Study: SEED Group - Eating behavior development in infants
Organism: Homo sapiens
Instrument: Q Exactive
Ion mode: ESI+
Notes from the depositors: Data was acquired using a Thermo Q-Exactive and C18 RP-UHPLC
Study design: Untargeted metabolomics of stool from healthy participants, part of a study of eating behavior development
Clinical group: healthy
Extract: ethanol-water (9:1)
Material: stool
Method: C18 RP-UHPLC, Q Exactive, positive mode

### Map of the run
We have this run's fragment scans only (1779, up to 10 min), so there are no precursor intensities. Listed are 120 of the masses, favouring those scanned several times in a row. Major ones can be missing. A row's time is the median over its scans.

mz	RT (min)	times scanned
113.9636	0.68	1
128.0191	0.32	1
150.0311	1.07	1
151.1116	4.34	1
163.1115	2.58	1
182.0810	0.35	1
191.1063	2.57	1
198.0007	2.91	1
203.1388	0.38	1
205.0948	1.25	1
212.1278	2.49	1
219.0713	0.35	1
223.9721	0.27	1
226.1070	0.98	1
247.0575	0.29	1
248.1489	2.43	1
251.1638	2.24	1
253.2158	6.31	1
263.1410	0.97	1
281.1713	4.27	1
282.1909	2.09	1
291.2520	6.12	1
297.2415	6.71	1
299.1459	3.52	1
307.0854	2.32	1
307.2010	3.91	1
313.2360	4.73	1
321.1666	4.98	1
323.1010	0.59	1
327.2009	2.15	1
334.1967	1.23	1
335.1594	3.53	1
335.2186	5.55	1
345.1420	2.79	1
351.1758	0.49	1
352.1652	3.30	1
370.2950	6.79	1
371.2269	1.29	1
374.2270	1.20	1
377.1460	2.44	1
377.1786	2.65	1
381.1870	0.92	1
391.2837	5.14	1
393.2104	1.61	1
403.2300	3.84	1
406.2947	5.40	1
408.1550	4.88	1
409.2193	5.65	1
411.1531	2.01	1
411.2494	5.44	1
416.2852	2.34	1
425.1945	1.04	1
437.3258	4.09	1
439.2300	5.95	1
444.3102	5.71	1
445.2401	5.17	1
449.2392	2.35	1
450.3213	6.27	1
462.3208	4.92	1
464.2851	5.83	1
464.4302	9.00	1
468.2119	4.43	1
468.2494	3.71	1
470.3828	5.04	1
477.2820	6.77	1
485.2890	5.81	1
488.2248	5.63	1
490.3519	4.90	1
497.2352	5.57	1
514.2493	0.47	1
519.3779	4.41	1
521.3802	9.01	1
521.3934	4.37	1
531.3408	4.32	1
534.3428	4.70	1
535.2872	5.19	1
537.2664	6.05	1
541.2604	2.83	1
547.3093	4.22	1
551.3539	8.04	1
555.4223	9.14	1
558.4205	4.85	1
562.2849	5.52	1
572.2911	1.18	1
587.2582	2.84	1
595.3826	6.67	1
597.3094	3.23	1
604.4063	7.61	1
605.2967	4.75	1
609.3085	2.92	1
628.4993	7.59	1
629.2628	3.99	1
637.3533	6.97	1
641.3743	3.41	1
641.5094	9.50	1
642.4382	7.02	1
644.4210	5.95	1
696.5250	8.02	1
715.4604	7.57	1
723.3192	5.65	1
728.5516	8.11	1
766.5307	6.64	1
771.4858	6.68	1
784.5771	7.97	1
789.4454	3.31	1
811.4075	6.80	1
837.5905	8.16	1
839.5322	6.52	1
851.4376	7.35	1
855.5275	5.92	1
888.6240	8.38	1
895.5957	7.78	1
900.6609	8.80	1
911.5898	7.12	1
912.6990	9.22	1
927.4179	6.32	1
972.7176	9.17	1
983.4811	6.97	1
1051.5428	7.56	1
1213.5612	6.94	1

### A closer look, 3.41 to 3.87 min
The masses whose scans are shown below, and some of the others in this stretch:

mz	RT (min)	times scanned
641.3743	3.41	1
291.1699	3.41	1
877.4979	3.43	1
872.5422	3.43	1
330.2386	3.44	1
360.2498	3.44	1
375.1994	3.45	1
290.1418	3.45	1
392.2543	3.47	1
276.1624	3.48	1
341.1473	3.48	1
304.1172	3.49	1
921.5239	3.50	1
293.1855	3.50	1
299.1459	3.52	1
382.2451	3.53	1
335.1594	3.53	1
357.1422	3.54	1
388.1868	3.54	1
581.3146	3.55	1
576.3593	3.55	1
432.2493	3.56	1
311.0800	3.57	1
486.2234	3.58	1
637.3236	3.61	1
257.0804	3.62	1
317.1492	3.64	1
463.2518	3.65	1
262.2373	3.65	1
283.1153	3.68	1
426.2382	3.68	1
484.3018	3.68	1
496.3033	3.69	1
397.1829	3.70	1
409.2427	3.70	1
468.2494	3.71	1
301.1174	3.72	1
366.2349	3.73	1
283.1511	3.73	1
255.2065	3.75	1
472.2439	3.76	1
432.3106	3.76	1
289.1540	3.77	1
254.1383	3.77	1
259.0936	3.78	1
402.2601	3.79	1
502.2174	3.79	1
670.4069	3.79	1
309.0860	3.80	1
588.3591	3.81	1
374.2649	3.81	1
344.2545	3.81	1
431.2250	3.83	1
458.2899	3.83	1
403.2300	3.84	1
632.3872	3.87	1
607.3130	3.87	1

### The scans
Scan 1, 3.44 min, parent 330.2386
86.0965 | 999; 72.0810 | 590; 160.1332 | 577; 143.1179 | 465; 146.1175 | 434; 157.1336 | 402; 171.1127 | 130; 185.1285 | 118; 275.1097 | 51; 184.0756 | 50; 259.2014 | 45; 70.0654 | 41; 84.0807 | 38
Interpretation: Likely formula C16H31N3O4 ([M+H]+, ion C16H32N3O4+).
Assigned peaks: 259.2014 = C13H27N2O3+ (C3H5NO lost); 185.1285 = C9H17N2O2+; 171.1127 = C8H15N2O2+; 160.1332 = C8H18NO2+; 157.1336 = C8H17N2O+; 146.1175 = C7H16NO2+; 143.1179 = C7H15N2O+; 86.0965 = C5H12N+; 72.0810 = C4H10N+; 70.0654 = C4H8N+

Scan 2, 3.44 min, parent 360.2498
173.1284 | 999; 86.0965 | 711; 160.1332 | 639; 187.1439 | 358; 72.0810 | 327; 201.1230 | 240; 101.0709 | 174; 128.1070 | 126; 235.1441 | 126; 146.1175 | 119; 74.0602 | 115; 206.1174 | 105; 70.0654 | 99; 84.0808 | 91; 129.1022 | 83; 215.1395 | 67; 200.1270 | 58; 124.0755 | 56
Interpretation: Likely formula C17H33N3O5 ([M+H]+, ion C17H34N3O5+). Likely class: Polypeptides.
Assigned peaks: 215.1395 = C10H19N2O3+; 201.1230 = C9H17N2O3+; 200.1270 = C10H18NO3+; 187.1439 = C9H19N2O2+; 173.1284 = C8H17N2O2+; 160.1332 = C8H18NO2+; 146.1175 = C7H16NO2+; 129.1022 = C6H13N2O+; 128.1070 = C7H14NO+; 124.0755 = C7H10NO+; 101.0709 = C4H9N2O+; 86.0965 = C5H12N+; 84.0808 = C5H10N+; 74.0602 = C3H8NO+; 72.0810 = C4H10N+; 70.0654 = C4H8N+

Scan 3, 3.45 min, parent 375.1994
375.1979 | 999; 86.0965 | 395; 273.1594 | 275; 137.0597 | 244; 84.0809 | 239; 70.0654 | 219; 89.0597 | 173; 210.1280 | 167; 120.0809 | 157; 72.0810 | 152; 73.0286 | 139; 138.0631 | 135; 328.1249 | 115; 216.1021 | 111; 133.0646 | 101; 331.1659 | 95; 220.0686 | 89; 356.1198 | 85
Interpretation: Fragments with one fitting formula: 120.0809 C8H10N+, 89.0597 C4H9O2+, 86.0965 C5H12N+, 84.0809 C5H10N+, 73.0286 C3H5O2+, 72.0810 C4H10N+, 70.0654 C4H8N+.

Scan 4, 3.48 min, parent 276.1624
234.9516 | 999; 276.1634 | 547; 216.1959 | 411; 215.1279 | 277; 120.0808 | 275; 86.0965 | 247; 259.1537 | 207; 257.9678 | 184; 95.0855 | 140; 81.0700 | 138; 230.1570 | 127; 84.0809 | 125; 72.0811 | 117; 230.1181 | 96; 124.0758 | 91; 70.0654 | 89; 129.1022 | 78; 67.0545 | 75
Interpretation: Losses from the precursor: CH2O2 to 230.1570. Fragments with one fitting formula: 95.0855 C7H11+, 86.0965 C5H12N+, 84.0809 C5H10N+, 81.0700 C6H9+, 72.0811 C4H10N+, 70.0654 C4H8N+, 67.0545 C5H7+.

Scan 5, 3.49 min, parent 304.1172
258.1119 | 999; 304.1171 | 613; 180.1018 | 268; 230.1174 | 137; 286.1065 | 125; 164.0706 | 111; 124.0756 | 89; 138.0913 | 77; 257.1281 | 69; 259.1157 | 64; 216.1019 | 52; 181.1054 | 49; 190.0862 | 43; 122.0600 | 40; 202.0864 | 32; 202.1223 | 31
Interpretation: The ion is C16H18NO5+.
Assigned peaks: 304.1171 = precursor; 286.1065 = C16H16NO4+ (H2O lost); 258.1119 = C15H16NO3+ (CH2O2 lost); 230.1174 = C14H16NO2+ (C2H2O3 lost); 216.1019 = C13H14NO2+ (C3H4O3 lost); 190.0862 = C11H12NO2+; 180.1018 = C10H14NO2+; 164.0706 = C9H10NO2+; 138.0913 = C8H12NO+; 124.0756 = C7H10NO+; 122.0600 = C7H8NO+

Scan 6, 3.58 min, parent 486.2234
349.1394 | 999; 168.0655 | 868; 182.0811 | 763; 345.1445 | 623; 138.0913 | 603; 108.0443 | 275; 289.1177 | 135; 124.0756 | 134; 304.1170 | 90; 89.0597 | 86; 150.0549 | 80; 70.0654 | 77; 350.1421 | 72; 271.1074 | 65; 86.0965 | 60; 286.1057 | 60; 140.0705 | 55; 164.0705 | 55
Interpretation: Fragments with one fitting formula: 89.0597 C4H9O2+, 86.0965 C5H12N+, 70.0654 C4H8N+. Formula candidates: C23H37NO8P+ 0.44; C25H32N3O7+ 0.08.

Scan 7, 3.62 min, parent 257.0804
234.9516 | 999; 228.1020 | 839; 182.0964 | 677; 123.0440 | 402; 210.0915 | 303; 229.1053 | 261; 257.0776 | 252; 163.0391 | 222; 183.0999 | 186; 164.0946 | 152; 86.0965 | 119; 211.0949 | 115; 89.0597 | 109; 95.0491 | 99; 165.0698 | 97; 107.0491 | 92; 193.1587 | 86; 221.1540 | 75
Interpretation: Fragments with one fitting formula: 89.0597 C4H9O2+, 86.0965 C5H12N+.

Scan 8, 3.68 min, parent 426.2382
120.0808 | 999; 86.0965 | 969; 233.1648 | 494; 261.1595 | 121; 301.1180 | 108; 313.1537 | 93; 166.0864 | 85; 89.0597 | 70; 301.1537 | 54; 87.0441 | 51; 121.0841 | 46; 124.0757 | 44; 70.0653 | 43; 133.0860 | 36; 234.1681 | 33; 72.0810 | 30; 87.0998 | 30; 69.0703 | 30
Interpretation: Likely formula C24H31N3O4 ([M+H]+, ion C24H32N3O4+).
Chance of each structure for C24H31N3O4 [M+H]+: Phe-Leu-Phe, CC(C)CC(NC(=O)C(N)Cc1ccccc1)C(=O)NC(Cc1ccccc1)C(=O)O 0.25; Leu-Phe-Phe, CC(C)CC(N)C(=O)NC(Cc1ccccc1)C(=O)NC(Cc1ccccc1)C(=O)O 0.14; Phe-Phe-Leu, CC(C)CC(NC(=O)C(Cc1ccccc1)NC(=O)C(N)Cc1ccccc1)C(=O)O 0.04; Phe-Ile-Phe, CCC(C)C(NC(=O)C(N)Cc1ccccc1)C(=O)NC(Cc1ccccc1)C(=O)O 0.03; none of these 0.54
Assigned peaks: 313.1537 = C18H21N2O3+; 301.1537 = C17H21N2O3+; 301.1180 = C16H17N2O4+; 261.1595 = C15H21N2O2+; 233.1648 = C14H21N2O+; 166.0864 = C9H12NO2+; 124.0757 = C7H10NO+; 120.0808 = C8H10N+; 87.0441 = C4H7O2+; 86.0965 = C5H12N+; 70.0653 = C4H8N+

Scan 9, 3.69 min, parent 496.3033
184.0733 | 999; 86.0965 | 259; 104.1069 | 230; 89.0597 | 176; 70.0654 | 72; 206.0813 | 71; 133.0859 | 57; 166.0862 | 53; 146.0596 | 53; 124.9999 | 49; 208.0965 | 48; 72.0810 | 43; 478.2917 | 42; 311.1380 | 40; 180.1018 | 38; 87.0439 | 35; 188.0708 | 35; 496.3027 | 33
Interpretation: Likely formula C23H46NO8P ([M+H]+, ion C23H47NO8P+). Likely class: Glycerophospholipids.
Assigned peaks: 496.3027 = precursor; 478.2917 = C23H45NO7P+ (H2O lost); 208.0965 = C11H14NO3+; 206.0813 = C11H12NO3+; 184.0733 = C5H15NO4P+; 166.0862 = C9H12NO2+; 146.0596 = C9H8NO+; 124.9999 = C2H6O4P+; 104.1069 = C5H14NO+; 89.0597 = C4H9O2+; 86.0965 = C5H12N+; 72.0810 = C4H10N+; 70.0654 = C4H8N+

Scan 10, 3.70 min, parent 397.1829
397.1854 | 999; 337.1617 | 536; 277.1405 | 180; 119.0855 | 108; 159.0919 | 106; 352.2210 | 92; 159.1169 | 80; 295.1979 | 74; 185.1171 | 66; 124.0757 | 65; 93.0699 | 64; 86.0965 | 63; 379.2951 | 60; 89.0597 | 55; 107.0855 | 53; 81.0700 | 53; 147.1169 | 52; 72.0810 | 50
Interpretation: Losses from the precursor: C2H4O2 to 337.1617. Fragments with one fitting formula: 159.1169 C12H15+, 159.0919 C10H11N2+, 147.1169 C11H15+, 119.0855 C9H11+, 107.0855 C8H11+, 93.0699 C7H9+, 89.0597 C4H9O2+, 86.0965 C5H12N+, 81.0700 C6H9+, 72.0810 C4H10N+.

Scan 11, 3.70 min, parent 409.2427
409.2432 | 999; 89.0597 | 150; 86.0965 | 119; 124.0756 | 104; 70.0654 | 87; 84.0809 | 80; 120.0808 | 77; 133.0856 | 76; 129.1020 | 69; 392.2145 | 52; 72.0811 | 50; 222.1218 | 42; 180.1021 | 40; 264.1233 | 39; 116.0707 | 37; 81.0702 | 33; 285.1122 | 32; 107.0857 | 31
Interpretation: Fragments with one fitting formula: 120.0808 C8H10N+, 116.0707 C5H10NO2+, 107.0857 C8H11+, 89.0597 C4H9O2+, 86.0965 C5H12N+, 84.0809 C5H10N+, 81.0702 C6H9+, 72.0811 C4H10N+, 70.0654 C4H8N+. Formula candidates: C20H33N4O5+ 0.42.

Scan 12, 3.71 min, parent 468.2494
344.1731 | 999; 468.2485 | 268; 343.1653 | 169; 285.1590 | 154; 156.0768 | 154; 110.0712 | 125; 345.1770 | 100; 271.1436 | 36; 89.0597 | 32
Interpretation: Ion formula probably C26H34N3O5+. A better scan would help confirm this.
Assigned peaks: 468.2485 = precursor; 344.1731 = C19H24N2O4+•; 343.1653 = C19H23N2O4+; 285.1590 = C17H21N2O2+; 156.0768 = C6H10N3O2+; 110.0712 = C5H8N3+

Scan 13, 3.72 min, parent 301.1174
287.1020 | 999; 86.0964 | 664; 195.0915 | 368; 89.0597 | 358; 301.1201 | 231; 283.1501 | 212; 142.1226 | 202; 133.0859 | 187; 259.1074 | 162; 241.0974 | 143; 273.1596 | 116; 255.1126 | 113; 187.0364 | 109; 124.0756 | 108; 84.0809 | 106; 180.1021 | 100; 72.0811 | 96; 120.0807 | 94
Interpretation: The ion is C16H17N2O4+. A better scan would help confirm this.
Assigned peaks: 301.1201 = precursor; 287.1020 = C15H15N2O4+ (CH2 lost); 259.1074 = C14H15N2O3+ (C2H2O lost); 255.1126 = C15H15N2O2+ (CH2O2 lost); 241.0974 = C14H13N2O2+ (C2H4O2 lost); 195.0915 = C13H11N2+; 180.1021 = C10H14NO2+; 124.0756 = C7H10NO+; 120.0807 = C8H10N+; 84.0809 = C5H10N+; 72.0811 = C4H10N+

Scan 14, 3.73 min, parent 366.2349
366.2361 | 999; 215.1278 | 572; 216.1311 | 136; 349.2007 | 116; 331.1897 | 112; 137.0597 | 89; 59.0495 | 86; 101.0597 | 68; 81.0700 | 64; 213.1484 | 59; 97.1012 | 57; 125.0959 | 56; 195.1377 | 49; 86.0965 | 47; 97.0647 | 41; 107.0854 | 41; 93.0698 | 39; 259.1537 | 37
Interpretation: Fragments with one fitting formula: 107.0854 C8H11+, 97.1012 C7H13+, 93.0698 C7H9+, 86.0965 C5H12N+, 81.0700 C6H9+, 59.0495 C3H7O+.

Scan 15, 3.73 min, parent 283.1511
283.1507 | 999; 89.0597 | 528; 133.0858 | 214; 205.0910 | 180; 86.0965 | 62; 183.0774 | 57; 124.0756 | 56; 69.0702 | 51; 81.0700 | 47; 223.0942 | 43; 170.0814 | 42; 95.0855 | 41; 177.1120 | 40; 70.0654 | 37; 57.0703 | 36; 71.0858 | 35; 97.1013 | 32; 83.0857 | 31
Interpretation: Fragments with one fitting formula: 97.1013 C7H13+, 95.0855 C7H11+, 89.0597 C4H9O2+, 86.0965 C5H12N+, 83.0857 C6H11+, 81.0700 C6H9+, 71.0858 C5H11+, 70.0654 C4H8N+, 69.0702 C5H9+, 57.0703 C4H9+.

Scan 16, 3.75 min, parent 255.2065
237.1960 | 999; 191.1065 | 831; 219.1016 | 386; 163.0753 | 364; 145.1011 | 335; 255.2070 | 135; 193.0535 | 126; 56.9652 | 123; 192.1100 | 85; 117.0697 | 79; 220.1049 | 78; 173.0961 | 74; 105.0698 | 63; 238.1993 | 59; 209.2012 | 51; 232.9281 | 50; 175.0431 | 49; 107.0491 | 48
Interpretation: Ion formula probably C14H27N2O2+. Some main peaks are unassigned, so the spectrum may be mixed.

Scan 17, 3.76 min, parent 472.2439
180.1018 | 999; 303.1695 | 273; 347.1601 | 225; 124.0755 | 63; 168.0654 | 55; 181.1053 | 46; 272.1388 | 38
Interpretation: Formula candidates: C25H34N3O6+ 0.31.

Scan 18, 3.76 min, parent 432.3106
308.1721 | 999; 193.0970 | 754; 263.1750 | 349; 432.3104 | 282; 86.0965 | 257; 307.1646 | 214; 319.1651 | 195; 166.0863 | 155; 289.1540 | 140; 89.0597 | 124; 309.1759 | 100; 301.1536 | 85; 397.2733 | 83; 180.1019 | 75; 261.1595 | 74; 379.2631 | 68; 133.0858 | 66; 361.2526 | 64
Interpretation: Ion formula probably C26H42NO4+. A better scan would help confirm this. Some main peaks are unassigned, so the spectrum may be mixed.

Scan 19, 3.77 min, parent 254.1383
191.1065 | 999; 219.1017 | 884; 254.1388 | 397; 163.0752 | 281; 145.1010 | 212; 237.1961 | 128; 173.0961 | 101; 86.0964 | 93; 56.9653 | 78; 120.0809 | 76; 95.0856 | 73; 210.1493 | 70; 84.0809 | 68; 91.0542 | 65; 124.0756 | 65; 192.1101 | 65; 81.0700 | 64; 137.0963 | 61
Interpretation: Tentatively Ibuprofen carboxy acid, CC(Cc1ccc(C(C)C(=O)O)cc1)C(=O)O (C13H16O4, [M+NH4]+).
Chance of each structure for C13H16O4 [M+NH4]+: Ibuprofen carboxy acid, CC(Cc1ccc(C(C)C(=O)O)cc1)C(=O)O 0.60; none of these 0.40
Assigned peaks: 254.1388 = precursor; 219.1017 = C13H15O3+ (H2O + NH3 lost); 210.1493 = C12H20NO2+ (CO2 lost); 191.1065 = C12H15O2+ (CH5NO2 lost); 173.0961 = C12H13O+; 163.0752 = C10H11O2+ (C3H9NO2 lost); 145.1010 = C11H13+; 137.0963 = C9H13O+; 95.0856 = C7H11+; 91.0542 = C7H7+; 81.0700 = C6H9+

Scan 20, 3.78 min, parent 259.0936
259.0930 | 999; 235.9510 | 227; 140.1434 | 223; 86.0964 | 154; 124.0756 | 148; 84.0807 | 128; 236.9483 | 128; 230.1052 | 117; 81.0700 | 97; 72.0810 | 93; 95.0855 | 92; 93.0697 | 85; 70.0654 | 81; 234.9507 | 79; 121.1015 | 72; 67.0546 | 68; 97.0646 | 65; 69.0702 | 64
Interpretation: Elutes with scan 19, and together they fit one molecule, C13H16O4, as [M+NH4]+ there and [M+Na]+ here. Without that clue: Fragments with one fitting formula: 121.1015 C9H13+, 95.0855 C7H11+, 93.0697 C7H9+, 86.0964 C5H12N+, 84.0807 C5H10N+, 81.0700 C6H9+, 72.0810 C4H10N+, 70.0654 C4H8N+, 69.0702 C5H9+, 67.0546 C5H7+.

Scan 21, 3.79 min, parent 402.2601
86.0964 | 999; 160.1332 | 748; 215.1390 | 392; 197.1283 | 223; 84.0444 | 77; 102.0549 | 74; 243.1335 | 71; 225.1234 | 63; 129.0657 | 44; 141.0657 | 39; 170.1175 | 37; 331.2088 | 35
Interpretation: Likely formula C19H35N3O6 ([M+H]+, ion C19H36N3O6+).
Assigned peaks: 243.1335 = C11H19N2O4+; 225.1234 = C11H17N2O3+; 215.1390 = C10H19N2O3+; 197.1283 = C10H17N2O2+; 160.1332 = C8H18NO2+; 129.0657 = C5H9N2O2+; 102.0549 = C4H8NO2+; 86.0964 = C5H12N+; 84.0444 = C4H6NO+

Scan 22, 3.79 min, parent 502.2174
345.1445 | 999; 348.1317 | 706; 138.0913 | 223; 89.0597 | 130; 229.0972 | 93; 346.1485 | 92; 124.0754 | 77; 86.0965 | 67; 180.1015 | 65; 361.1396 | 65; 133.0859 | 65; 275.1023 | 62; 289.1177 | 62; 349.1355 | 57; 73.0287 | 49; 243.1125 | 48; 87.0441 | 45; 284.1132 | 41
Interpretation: Fragments with one fitting formula: 89.0597 C4H9O2+, 86.0965 C5H12N+. Formula candidates: C25H32N3O8+ 0.09.

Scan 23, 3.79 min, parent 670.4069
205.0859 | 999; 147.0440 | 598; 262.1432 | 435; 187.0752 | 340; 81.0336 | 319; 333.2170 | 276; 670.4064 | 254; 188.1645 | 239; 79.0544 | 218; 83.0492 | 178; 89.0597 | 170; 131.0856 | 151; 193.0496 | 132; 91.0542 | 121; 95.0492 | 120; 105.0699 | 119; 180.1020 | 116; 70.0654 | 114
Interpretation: Fragments with one fitting formula: 131.0856 C10H11+, 105.0699 C8H9+, 95.0492 C6H7O+, 91.0542 C7H7+, 89.0597 C4H9O2+, 83.0492 C5H7O+, 81.0336 C5H5O+, 79.0544 C6H7+, 70.0654 C4H8N+. Formula candidates: C35H61NO9P+ 0.42.

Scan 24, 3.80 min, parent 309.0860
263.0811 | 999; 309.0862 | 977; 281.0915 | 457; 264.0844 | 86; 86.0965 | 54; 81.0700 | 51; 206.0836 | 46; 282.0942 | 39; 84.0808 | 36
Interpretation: Likely Flazin, O=C(O)c1cc2c([nH]c3ccccc32)c(-c2ccc(CO)o2)n1 (C17H12N2O4, [M+H]+).
Chance of each structure for C17H12N2O4 [M+H]+: Flazin, O=C(O)c1cc2c([nH]c3ccccc32)c(-c2ccc(CO)o2)n1 0.73; none of these 0.27
Assigned peaks: 309.0862 = precursor; 281.0915 = C16H13N2O3+ (CO lost); 263.0811 = C16H11N2O2+ (CH2O2 lost)

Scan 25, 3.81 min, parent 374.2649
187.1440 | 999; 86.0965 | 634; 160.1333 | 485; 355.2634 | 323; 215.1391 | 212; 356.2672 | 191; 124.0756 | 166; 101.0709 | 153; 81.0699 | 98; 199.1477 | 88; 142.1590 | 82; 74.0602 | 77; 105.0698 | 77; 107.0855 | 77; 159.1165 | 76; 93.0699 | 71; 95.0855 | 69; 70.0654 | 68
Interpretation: Fragments with one fitting formula: 160.1333 C8H18NO2+, 159.1165 C12H15+, 142.1590 C9H20N+, 107.0855 C8H11+, 105.0698 C8H9+, 101.0709 C4H9N2O+, 95.0855 C7H11+, 93.0699 C7H9+, 86.0965 C5H12N+, 81.0699 C6H9+, 74.0602 C3H8NO+, 70.0654 C4H8N+. Formula candidates: C18H36N3O5+ 0.12.

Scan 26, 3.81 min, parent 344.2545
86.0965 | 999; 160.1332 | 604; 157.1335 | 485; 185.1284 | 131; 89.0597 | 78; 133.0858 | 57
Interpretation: Likely formula C17H33N3O4 ([M+H]+, ion C17H34N3O4+).
Assigned peaks: 185.1284 = C9H17N2O2+; 160.1332 = C8H18NO2+; 157.1335 = C8H17N2O+; 86.0965 = C5H12N+

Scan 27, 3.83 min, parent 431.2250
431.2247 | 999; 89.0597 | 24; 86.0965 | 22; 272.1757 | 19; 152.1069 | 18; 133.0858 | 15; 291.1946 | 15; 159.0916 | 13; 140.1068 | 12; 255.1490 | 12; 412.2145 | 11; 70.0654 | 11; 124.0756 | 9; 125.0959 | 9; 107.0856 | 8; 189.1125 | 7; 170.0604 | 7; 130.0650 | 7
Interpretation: Fragments with one fitting formula: 159.0916 C10H11N2+, 130.0650 C9H8N+, 107.0856 C8H11+, 89.0597 C4H9O2+, 86.0965 C5H12N+, 70.0654 C4H8N+.

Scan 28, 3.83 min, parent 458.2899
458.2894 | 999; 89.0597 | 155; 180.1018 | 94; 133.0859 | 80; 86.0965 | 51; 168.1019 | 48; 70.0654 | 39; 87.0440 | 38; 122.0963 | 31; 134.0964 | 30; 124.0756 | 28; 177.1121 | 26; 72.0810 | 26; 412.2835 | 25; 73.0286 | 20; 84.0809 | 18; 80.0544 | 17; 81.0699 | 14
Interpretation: Ion formula probably C27H40NO5+.
Assigned peaks: 458.2894 = precursor; 412.2835 = C26H38NO3+ (CH2O2 lost); 180.1018 = C10H14NO2+; 168.1019 = C9H14NO2+; 134.0964 = C9H12N+; 124.0756 = C7H10NO+; 122.0963 = C8H12N+; 87.0440 = C4H7O2+; 86.0965 = C5H12N+; 84.0809 = C5H10N+; 81.0699 = C6H9+; 73.0286 = C3H5O2+; 72.0810 = C4H10N+; 70.0654 = C4H8N+

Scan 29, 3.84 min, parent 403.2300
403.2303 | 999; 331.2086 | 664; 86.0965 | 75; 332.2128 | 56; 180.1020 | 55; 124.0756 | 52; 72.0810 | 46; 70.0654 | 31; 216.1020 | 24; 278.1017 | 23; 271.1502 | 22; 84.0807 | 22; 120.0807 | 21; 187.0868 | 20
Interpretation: Fragments with one fitting formula: 86.0965 C5H12N+, 72.0810 C4H10N+.

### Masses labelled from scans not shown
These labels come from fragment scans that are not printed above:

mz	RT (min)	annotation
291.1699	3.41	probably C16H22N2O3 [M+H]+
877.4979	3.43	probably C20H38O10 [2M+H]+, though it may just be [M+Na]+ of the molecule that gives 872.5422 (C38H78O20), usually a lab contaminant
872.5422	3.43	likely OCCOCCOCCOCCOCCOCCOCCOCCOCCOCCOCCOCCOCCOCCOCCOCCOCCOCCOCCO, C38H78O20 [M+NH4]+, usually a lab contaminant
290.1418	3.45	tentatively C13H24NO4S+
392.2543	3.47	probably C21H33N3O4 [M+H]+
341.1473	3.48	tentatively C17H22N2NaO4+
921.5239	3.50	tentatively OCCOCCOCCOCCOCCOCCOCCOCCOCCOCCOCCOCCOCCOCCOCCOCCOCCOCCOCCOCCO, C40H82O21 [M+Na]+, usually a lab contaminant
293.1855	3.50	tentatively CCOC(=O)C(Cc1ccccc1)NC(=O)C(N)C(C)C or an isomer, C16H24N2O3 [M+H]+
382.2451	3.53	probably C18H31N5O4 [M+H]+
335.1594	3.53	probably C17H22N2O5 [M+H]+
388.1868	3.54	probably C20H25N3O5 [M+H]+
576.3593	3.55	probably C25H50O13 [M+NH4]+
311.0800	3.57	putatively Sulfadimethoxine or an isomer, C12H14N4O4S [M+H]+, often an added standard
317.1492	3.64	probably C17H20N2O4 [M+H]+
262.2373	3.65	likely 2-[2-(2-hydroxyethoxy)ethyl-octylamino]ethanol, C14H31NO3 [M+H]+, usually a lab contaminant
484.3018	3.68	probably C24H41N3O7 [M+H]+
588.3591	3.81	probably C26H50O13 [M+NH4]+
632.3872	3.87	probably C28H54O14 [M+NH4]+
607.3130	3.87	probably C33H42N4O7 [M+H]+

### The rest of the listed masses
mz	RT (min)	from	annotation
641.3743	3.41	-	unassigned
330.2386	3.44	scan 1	probably C16H31N3O4 [M+H]+
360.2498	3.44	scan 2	probably C17H33N3O5 [M+H]+
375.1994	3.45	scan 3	unassigned
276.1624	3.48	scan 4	unassigned
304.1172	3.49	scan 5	C16H18NO5+
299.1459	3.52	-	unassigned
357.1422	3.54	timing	probably [M+Na]+ of the molecule that gives 335.1594 (C17H22N2O5)
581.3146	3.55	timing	probably [M+Na]+ of the molecule that gives 576.3593 (C25H50O13)
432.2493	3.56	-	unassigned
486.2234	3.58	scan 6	unassigned
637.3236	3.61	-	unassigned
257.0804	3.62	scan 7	unassigned
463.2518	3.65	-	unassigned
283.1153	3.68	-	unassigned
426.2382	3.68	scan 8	probably C24H31N3O4 [M+H]+
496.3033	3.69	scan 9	probably C23H46NO8P [M+H]+
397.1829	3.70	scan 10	unassigned
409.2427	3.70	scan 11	unassigned
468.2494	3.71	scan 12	tentatively C26H34N3O5+
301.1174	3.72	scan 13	probably C16H17N2O4+
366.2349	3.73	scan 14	unassigned
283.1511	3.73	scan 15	unassigned
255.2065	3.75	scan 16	tentatively C14H27N2O2+ (the spectrum may be mixed)
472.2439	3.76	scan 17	unassigned
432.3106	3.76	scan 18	tentatively C26H42NO4+ (the spectrum may be mixed)
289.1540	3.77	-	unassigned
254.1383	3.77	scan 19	tentatively Ibuprofen carboxy acid, C13H16O4 [M+NH4]+
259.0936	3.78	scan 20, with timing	probably [M+Na]+ of the molecule that gives 254.1383 (tentatively Ibuprofen carboxy acid)
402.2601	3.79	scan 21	probably C19H35N3O6 [M+H]+
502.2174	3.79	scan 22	unassigned
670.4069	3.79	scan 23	unassigned
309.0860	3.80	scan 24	likely Flazin, C17H12N2O4 [M+H]+
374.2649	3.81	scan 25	unassigned
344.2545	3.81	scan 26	probably C17H33N3O4 [M+H]+
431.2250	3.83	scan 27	unassigned
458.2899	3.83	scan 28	tentatively C27H40NO5+
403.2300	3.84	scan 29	unassigned

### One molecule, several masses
- At 3.53 min, 2 masses probably come from one molecule, C17H22N2O5: 335.1594 [M+H]+ and 357.1422 [M+Na]+.
- At 3.55 min, 2 masses probably come from one molecule, C25H50O13: 576.3593 [M+NH4]+ and 581.3146 [M+Na]+.
- At 3.77 min, 2 masses probably come from one molecule, tentatively Ibuprofen carboxy acid (C13H16O4): 254.1383 [M+NH4]+ and 259.0936 [M+Na]+.